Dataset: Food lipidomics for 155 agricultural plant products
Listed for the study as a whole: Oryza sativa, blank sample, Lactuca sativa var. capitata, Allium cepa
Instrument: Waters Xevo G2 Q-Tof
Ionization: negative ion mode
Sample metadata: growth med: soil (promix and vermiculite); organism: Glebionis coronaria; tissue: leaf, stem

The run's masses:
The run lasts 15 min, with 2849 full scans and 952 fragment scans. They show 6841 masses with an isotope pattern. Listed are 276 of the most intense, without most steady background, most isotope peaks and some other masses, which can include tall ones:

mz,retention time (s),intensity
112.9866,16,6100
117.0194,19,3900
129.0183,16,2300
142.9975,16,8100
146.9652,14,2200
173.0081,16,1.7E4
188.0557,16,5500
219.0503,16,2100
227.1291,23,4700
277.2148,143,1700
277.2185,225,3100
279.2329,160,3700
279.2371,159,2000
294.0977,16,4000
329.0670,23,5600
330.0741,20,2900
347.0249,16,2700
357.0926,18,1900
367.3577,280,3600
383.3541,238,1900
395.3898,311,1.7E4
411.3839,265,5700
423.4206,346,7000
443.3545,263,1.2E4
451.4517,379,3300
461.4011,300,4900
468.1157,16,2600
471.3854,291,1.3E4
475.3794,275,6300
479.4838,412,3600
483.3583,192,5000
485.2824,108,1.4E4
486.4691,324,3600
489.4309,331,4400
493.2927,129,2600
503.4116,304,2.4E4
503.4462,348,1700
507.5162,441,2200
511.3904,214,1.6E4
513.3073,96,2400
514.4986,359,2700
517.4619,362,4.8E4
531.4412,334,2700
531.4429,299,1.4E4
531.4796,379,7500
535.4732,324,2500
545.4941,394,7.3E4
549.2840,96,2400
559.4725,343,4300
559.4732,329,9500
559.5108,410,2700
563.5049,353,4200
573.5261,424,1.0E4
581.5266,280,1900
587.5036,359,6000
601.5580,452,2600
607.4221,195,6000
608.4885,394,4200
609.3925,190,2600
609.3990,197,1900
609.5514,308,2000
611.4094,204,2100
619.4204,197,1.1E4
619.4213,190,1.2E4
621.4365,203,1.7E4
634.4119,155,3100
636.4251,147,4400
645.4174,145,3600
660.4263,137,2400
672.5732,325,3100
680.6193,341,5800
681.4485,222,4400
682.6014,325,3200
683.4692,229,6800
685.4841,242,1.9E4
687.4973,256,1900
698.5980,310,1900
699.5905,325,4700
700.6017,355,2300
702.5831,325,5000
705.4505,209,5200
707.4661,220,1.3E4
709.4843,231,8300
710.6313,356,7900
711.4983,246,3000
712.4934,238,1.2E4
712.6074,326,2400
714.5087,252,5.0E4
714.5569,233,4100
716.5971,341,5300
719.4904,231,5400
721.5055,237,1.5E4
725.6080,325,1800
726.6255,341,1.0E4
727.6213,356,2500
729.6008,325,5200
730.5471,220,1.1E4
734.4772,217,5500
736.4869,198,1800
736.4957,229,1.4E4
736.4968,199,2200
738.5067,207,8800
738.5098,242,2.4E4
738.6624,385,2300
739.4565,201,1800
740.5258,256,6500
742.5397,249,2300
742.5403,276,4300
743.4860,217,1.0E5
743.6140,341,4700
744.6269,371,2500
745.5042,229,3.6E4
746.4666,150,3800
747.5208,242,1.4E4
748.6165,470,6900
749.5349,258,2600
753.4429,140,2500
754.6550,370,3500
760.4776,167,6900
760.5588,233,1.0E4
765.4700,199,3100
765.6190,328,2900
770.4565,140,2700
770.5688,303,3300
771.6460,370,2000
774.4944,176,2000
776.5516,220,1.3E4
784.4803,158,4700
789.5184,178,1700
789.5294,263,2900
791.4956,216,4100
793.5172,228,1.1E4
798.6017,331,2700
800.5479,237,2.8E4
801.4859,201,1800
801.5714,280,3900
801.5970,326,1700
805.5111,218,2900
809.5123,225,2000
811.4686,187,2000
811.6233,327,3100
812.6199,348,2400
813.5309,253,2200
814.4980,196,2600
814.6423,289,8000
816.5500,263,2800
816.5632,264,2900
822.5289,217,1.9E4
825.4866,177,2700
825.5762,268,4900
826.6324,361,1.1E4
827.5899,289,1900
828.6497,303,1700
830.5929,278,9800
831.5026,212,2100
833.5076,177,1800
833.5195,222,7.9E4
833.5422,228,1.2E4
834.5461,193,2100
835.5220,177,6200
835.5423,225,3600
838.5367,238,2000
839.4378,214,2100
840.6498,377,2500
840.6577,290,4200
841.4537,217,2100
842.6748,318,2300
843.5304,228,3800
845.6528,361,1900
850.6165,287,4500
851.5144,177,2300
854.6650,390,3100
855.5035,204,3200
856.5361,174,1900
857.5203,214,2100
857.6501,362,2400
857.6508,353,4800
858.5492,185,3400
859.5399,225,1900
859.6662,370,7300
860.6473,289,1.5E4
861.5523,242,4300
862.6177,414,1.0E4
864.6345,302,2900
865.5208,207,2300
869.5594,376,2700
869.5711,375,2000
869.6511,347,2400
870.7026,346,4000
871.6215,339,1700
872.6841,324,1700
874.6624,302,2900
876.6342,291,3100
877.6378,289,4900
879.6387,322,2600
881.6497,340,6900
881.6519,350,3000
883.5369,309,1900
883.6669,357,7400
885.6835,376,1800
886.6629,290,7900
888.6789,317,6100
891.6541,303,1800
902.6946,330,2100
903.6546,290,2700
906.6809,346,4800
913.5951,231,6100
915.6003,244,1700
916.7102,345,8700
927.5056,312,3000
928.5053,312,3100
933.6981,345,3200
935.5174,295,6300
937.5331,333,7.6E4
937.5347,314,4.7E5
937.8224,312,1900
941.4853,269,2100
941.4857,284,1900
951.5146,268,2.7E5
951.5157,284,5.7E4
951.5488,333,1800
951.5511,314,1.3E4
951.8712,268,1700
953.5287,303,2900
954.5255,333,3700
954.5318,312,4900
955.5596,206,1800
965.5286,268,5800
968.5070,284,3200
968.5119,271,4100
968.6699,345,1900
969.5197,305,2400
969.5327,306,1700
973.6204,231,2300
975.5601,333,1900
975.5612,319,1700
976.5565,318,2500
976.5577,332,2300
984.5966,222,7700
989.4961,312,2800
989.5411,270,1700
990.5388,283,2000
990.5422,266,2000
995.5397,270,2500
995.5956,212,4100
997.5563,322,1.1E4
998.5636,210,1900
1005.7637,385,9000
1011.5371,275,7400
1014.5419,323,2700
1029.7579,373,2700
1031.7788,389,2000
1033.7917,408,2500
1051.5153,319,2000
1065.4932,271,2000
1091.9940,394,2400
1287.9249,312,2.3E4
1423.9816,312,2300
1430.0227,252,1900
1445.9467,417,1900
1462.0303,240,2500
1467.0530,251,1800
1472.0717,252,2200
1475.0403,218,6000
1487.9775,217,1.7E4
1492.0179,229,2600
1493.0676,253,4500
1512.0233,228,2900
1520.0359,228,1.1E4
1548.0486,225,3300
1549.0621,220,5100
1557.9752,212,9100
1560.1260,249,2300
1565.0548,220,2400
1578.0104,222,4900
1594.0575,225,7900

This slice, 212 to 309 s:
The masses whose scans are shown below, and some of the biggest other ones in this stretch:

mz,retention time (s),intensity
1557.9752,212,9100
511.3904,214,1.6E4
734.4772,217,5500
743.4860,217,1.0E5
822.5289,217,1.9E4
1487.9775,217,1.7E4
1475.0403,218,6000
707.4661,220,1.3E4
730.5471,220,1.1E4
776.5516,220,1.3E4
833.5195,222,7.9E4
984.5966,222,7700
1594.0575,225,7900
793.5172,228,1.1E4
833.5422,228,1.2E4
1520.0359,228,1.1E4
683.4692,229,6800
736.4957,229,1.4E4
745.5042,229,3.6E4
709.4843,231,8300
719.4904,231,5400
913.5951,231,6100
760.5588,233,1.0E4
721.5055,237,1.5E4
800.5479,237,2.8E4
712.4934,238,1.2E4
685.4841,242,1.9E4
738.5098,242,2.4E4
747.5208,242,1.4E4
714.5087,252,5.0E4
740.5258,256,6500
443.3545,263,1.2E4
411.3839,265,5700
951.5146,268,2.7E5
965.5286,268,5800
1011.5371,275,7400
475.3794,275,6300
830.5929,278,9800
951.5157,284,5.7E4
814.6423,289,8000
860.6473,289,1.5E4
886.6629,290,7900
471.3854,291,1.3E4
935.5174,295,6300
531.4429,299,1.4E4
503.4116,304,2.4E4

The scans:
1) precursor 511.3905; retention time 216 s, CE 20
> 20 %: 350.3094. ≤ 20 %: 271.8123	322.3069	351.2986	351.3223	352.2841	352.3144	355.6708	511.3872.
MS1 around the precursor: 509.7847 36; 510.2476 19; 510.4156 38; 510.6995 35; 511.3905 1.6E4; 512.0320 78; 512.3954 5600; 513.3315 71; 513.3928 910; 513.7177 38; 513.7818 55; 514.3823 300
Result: Ranked ion formulas (unconfirmed): C32H51N2O3- 0.27. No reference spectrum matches.

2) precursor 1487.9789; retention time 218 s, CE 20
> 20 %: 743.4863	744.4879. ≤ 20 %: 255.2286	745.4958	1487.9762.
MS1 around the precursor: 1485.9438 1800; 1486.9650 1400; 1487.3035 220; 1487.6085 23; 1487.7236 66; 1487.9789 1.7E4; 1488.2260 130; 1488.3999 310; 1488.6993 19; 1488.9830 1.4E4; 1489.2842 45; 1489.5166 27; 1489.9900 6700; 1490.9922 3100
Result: Ion formula C80H145O20P2-; adduct and structure open. This ion alone may not settle the call. Some main peaks are unassigned, so the spectrum may be mixed.

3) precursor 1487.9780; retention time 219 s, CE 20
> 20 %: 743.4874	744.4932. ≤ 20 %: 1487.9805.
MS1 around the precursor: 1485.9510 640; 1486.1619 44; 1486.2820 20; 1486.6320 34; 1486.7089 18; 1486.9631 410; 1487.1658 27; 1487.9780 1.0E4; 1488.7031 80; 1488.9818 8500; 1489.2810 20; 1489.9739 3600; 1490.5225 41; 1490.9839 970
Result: Ion formula C80H145O20P2-; adduct and structure open. This ion alone may not settle the call. Some main peaks are unassigned, so the spectrum may be mixed.

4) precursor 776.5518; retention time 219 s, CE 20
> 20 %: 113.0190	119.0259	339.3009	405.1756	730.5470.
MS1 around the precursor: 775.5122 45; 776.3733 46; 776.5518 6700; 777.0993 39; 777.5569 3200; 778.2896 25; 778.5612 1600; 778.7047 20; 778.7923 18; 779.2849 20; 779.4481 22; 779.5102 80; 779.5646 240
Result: Ion formula C41H78NO12-; adduct and structure open. Class: Sphingolipids. A better scan would help confirm this.
Peaks:
m/z 405.1756 C18H29O10-
m/z 730.5470 C40H76NO10- (CH2O2 lost)

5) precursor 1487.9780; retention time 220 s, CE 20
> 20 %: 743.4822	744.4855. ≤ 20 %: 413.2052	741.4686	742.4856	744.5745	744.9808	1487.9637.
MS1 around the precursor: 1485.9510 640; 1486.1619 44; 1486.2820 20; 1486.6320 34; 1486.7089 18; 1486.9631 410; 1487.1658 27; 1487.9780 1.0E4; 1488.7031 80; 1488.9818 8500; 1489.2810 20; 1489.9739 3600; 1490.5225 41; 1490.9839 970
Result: Ion formula C80H145O20P2-; adduct and structure open. This ion alone may not settle the call. Some main peaks are unassigned, so the spectrum may be mixed.

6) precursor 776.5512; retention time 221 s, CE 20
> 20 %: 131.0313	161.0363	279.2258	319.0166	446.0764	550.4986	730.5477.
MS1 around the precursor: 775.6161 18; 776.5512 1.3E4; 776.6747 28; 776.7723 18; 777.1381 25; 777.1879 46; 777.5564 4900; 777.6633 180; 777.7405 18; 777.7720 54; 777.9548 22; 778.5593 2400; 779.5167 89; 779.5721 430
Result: Ion formula C41H78NO12-; adduct and structure open. A better scan would help confirm this. Some main peaks are unassigned, so the spectrum may be mixed.

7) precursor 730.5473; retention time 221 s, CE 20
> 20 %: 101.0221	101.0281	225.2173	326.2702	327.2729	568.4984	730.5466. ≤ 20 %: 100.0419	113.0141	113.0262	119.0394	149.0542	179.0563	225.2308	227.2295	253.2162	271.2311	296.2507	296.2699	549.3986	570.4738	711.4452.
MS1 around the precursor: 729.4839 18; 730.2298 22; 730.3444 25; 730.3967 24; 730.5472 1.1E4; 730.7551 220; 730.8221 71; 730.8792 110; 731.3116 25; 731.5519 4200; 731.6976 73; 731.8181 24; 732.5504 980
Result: Comes out with scan 4, whose fragments include this mass, so it may be a piece broken off in the ion source. Without that clue: Ion C40H76NO10-, likely [M-H]- of C40H77NO10; structure open.
Peaks:
m/z 100.0419 C4H6NO2-
m/z 179.0563 C6H11O6-
m/z 253.2162 C16H29O2-
m/z 326.2702 C19H36NO3-
m/z 549.3986 C29H57O9-
m/z 568.4984 C34H66NO5-
m/z 570.4738 C33H64NO6-
m/z 730.5466 precursor

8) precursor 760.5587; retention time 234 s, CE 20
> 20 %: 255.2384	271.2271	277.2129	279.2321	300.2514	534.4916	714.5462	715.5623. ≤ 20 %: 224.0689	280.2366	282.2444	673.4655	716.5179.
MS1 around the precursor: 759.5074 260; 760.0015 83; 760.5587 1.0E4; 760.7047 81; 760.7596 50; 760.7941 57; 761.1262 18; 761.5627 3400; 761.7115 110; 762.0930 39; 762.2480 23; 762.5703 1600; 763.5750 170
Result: Best ion formula, uncertain: C41H78NO11-. Class: Sphingolipids.
Peaks:
m/z 271.2271 C16H31O3-
m/z 279.2321 C18H31O2-
m/z 282.2444 C17H32NO2-
m/z 300.2514 C17H34NO3-
m/z 534.4916 C34H64NO3-
m/z 714.5462 C40H76NO9- (CH2O2 lost)

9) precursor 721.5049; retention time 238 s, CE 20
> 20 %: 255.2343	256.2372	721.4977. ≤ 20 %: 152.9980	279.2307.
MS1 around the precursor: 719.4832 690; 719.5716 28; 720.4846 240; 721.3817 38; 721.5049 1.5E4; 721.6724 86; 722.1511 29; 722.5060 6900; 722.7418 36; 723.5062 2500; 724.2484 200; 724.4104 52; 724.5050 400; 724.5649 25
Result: Best ion formula, uncertain: C38H74O10P-.
Peaks:
m/z 255.2343 C16H31O2-
m/z 721.4977 precursor

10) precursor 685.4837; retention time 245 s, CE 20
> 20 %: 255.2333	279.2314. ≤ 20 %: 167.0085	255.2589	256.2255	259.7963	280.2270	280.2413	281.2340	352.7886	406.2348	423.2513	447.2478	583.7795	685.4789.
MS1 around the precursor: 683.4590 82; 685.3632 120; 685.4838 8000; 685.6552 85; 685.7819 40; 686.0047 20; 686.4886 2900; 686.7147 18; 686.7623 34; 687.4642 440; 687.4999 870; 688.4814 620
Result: Ion C38H70O8P-, likely [M-H]- of C38H71O8P; structure open.
Ranked candidates for C38H71O8P [M-H]-:
CCCCCC=CCC=CCCCCCCCC(=O)OCC(COP(=O)(O)OC)OC(=O)CCCCCCCCCCCCCCC (in silico): 13%
CCCCCCC=CCCCCCCCC(=O)OCC(COP(=O)(O)OC)OC(=O)CCCCCCCC=CCCCCCCCC: 11%
CCCCCCCC=CCCCCCCCC(=O)OCC(COP(=O)(O)OC)OC(=O)CCCCCCCC=CCCCCCCC: 4%
something else: 72%
Peaks:
m/z 255.2333 C16H31O2-
m/z 279.2314 C18H31O2-
m/z 685.4789 precursor

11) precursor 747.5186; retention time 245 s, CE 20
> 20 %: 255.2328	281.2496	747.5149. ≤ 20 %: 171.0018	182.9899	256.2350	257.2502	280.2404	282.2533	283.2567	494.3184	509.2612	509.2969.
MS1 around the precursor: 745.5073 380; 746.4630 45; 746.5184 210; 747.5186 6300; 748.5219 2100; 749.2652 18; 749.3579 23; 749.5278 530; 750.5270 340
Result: Best ion formula, uncertain: C40H76O10P-.
Peaks:
m/z 255.2328 C16H31O2-
m/z 281.2496 C18H33O2-
m/z 747.5149 precursor

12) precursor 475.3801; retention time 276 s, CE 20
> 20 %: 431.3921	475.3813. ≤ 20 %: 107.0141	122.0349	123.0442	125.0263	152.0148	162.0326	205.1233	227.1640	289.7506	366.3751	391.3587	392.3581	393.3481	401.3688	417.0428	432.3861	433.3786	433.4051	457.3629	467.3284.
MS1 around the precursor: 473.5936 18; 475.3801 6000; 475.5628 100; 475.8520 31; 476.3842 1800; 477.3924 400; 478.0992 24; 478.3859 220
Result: Best ion formula, uncertain: C30H51O4-.
Peaks:
m/z 123.0442 C7H7O2-
m/z 205.1233 C13H17O2-
m/z 227.1640 C13H23O3-
m/z 391.3587 C26H47O2- (C4H4O2 lost)
m/z 393.3481 C29H45-
m/z 431.3921 C29H51O2- (CO2 lost)
m/z 457.3629 C30H49O3- (H2O lost)
m/z 475.3813 precursor

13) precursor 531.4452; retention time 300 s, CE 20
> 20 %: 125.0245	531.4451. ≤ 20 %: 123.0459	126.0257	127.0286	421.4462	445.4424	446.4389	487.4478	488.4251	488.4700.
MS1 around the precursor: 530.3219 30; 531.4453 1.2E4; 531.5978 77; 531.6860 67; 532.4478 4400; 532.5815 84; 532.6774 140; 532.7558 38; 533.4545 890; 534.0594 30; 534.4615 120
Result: Ion C34H59O4-, likely [M-H]- of C34H60O4; structure open.
Ranked candidates for C34H60O4 [M-H]-:
CCCCCCCCCCCCCCCCCCCCCCCCCCCC(=O)c1c(O)cc(O)cc1O (in silico): 14%
something else: 86%
Peaks:
m/z 125.0245 C6H5O3-
m/z 487.4478 C33H59O2- (CO2 lost)
m/z 531.4451 precursor

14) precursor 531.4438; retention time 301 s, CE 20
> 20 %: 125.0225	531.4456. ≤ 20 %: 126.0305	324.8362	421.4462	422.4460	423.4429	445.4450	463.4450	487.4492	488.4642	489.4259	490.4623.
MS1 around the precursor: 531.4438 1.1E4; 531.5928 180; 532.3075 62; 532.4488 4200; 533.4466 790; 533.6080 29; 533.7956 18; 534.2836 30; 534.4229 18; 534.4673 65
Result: Ion C34H59O4-, likely [M-H]- of C34H60O4; structure open.
Ranked candidates for C34H60O4 [M-H]-:
CCCCCCCCCCCCCCCCCCCCCCCCCCCC(=O)c1c(O)cc(O)cc1O (in silico): 14%
something else: 86%
Peaks:
m/z 125.0225 C6H5O3-
m/z 445.4450 C31H57O- (C3H2O3 lost)
m/z 487.4492 C33H59O2- (CO2 lost)
m/z 489.4259 C32H57O3- (C2H2O lost)
m/z 531.4456 precursor

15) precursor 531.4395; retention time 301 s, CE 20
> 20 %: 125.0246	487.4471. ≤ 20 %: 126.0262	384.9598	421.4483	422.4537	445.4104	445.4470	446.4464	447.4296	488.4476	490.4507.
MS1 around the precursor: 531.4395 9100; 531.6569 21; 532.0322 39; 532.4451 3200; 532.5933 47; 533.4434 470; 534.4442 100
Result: Ion C34H59O4-, likely [M-H]- of C34H60O4; structure open.
Ranked candidates for C34H60O4 [M-H]-:
CCCCCCCCCCCCCCCCCCCCCCCCCCCC(=O)c1c(O)cc(O)cc1O (in silico): 14%
something else: 86%
Peaks:
m/z 125.0246 C6H5O3-
m/z 487.4471 C33H59O2- (CO2 lost)

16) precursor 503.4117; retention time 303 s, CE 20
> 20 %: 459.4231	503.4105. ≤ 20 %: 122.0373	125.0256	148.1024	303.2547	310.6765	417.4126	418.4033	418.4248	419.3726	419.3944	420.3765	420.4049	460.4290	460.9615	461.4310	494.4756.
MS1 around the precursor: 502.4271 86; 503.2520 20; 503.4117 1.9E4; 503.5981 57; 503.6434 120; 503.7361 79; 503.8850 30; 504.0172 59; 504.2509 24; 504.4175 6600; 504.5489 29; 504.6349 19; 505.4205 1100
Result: Losses from the precursor: CO2 to 459.4231, C3H2O3 to 417.4126. No formula scored well. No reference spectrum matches.

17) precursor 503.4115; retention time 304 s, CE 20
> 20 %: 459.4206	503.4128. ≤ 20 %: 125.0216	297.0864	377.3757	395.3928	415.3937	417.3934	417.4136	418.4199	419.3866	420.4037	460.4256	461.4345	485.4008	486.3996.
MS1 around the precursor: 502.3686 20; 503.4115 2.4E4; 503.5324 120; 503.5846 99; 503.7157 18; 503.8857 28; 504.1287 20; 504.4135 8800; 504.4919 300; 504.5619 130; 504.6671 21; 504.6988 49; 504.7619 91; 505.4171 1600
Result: Ion C32H55O4-, likely [M-H]- of C32H56O4; structure open. Class: Organooxygen compounds.
Ranked candidates for C32H56O4 [M-H]-:
1-(2,4,6-trihydroxyphenyl)hexacosan-1-one, CCCCCCCCCCCCCCCCCCCCCCCCCC(=O)c1c(O)cc(O)cc1O: 46%
something else: 54%
Peaks:
m/z 417.4136 C29H53O- (C3H2O3 lost)
m/z 419.3866 C28H51O2- (C4H4O2 lost)
m/z 459.4206 C31H55O2- (CO2 lost)
m/z 503.4128 precursor

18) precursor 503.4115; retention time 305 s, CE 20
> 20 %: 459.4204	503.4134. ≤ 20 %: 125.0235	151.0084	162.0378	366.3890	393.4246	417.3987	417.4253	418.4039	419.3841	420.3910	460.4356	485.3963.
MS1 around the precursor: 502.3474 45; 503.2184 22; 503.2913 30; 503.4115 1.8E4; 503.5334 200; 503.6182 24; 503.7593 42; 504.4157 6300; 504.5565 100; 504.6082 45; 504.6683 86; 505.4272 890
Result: Losses from the precursor: H2O to 485.3963, CO2 to 459.4204. No formula scored well. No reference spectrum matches.

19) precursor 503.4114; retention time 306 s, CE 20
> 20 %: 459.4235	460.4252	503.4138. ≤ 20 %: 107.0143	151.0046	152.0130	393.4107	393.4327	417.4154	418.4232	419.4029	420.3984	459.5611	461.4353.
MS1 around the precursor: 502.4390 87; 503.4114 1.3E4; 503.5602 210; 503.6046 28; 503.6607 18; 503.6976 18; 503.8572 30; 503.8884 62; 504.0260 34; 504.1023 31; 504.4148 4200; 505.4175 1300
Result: Ion C32H55O4-, likely [M-H]- of C32H56O4; structure open. Class: Organooxygen compounds. A better scan would help confirm this.
Ranked candidates for C32H56O4 [M-H]-:
1-(2,4,6-trihydroxyphenyl)hexacosan-1-one, CCCCCCCCCCCCCCCCCCCCCCCCCC(=O)c1c(O)cc(O)cc1O: 41%
something else: 59%
Peaks:
m/z 459.4235 C31H55O2- (CO2 lost)
m/z 503.4138 precursor

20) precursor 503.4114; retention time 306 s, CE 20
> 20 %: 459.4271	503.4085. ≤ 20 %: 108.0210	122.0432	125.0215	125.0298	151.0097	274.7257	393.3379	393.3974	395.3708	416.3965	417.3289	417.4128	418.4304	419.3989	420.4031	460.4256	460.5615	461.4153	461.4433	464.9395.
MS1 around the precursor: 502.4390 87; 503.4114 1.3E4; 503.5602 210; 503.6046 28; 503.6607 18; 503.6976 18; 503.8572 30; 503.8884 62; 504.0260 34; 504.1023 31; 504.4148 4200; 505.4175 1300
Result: Ion formula C32H55O4-; adduct and structure open. A better scan would help confirm this.

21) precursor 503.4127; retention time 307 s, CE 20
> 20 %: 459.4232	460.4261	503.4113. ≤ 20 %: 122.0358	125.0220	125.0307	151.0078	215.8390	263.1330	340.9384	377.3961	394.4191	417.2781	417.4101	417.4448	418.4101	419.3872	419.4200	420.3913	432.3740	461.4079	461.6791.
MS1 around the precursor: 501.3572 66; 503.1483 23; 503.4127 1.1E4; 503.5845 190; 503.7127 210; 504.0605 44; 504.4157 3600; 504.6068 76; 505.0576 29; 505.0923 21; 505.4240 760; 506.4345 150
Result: Losses from the precursor: CO2 to 459.4232, C3H2O3 to 417.4101. No formula scored well. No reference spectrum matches.

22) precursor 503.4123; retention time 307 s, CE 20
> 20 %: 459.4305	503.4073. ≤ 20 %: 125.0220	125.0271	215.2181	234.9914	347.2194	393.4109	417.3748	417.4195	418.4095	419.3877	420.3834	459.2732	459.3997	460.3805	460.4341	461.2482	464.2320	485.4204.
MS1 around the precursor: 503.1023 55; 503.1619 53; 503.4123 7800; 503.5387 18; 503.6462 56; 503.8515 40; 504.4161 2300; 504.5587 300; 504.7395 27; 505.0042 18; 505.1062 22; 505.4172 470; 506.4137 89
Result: Ion formula C32H55O4-; adduct and structure open. A better scan would help confirm this.

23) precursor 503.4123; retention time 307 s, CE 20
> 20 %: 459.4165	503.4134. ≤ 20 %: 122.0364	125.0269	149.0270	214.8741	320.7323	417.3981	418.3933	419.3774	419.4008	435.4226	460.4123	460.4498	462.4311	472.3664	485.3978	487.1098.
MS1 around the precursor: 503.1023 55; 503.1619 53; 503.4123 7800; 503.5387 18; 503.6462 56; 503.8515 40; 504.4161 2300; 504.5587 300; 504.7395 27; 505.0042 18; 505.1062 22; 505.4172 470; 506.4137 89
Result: Ion C32H55O4-, likely [M-H]- of C32H56O4; structure open. Class: Organooxygen compounds. A better scan would help confirm this.
Ranked candidates for C32H56O4 [M-H]-:
1-(2,4,6-trihydroxyphenyl)hexacosan-1-one, CCCCCCCCCCCCCCCCCCCCCCCCCC(=O)c1c(O)cc(O)cc1O: 41%
something else: 59%
Peaks:
m/z 459.4165 C31H55O2- (CO2 lost)
m/z 485.3978 C32H53O3- (H2O lost)
m/z 503.4134 precursor

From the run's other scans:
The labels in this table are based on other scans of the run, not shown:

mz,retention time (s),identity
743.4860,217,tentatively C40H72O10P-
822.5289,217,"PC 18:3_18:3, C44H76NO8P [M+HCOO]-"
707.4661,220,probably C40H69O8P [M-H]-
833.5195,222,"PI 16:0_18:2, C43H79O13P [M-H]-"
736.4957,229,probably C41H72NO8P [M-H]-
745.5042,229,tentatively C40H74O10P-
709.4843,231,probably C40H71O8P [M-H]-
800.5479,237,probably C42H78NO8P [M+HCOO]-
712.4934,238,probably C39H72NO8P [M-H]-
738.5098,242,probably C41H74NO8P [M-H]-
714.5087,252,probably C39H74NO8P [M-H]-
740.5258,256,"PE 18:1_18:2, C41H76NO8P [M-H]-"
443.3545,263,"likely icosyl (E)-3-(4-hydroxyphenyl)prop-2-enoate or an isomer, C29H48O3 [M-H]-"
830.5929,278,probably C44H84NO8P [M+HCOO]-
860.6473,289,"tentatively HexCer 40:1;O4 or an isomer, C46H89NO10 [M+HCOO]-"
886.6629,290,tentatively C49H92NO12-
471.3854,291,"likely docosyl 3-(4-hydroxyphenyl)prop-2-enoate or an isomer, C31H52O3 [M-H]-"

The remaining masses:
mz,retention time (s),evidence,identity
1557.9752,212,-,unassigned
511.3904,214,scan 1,unassigned
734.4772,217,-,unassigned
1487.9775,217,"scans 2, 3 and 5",probably C80H145O20P2- (the spectrum may be mixed)
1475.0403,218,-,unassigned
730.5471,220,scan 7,probably C40H77NO10 [M-H]-
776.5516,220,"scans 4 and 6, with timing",probably [M+HCOO]- of the molecule that gives 730.5471 (C40H77NO10)
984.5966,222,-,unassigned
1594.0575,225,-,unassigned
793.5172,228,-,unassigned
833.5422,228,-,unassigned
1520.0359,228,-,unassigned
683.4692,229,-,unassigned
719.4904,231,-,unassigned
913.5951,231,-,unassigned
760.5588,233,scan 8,tentatively C41H78NO11-
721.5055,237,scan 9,tentatively C38H74O10P-
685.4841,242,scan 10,probably C38H71O8P [M-H]-
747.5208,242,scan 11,tentatively C40H76O10P-
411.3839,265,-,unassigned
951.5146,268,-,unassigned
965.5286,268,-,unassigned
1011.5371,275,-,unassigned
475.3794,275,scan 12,tentatively C30H51O4-
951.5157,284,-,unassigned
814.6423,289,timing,probably [M-H]- of the molecule that gives 860.6473 (tentatively HexCer 40:1;O4 or an isomer)
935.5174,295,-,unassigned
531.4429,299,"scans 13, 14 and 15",probably C34H60O4 [M-H]-
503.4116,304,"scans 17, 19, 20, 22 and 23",probably C32H56O4 [M-H]-

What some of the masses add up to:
- At 220 s, 2 masses probably come from one molecule, C40H77NO10: 730.5471 [M-H]- and 776.5516 [M+HCOO]-.
- At 289 s, 2 masses probably come from one molecule, tentatively HexCer 40:1;O4 or an isomer (C46H89NO10): 860.6473 [M+HCOO]- and 814.6423 [M-H]-.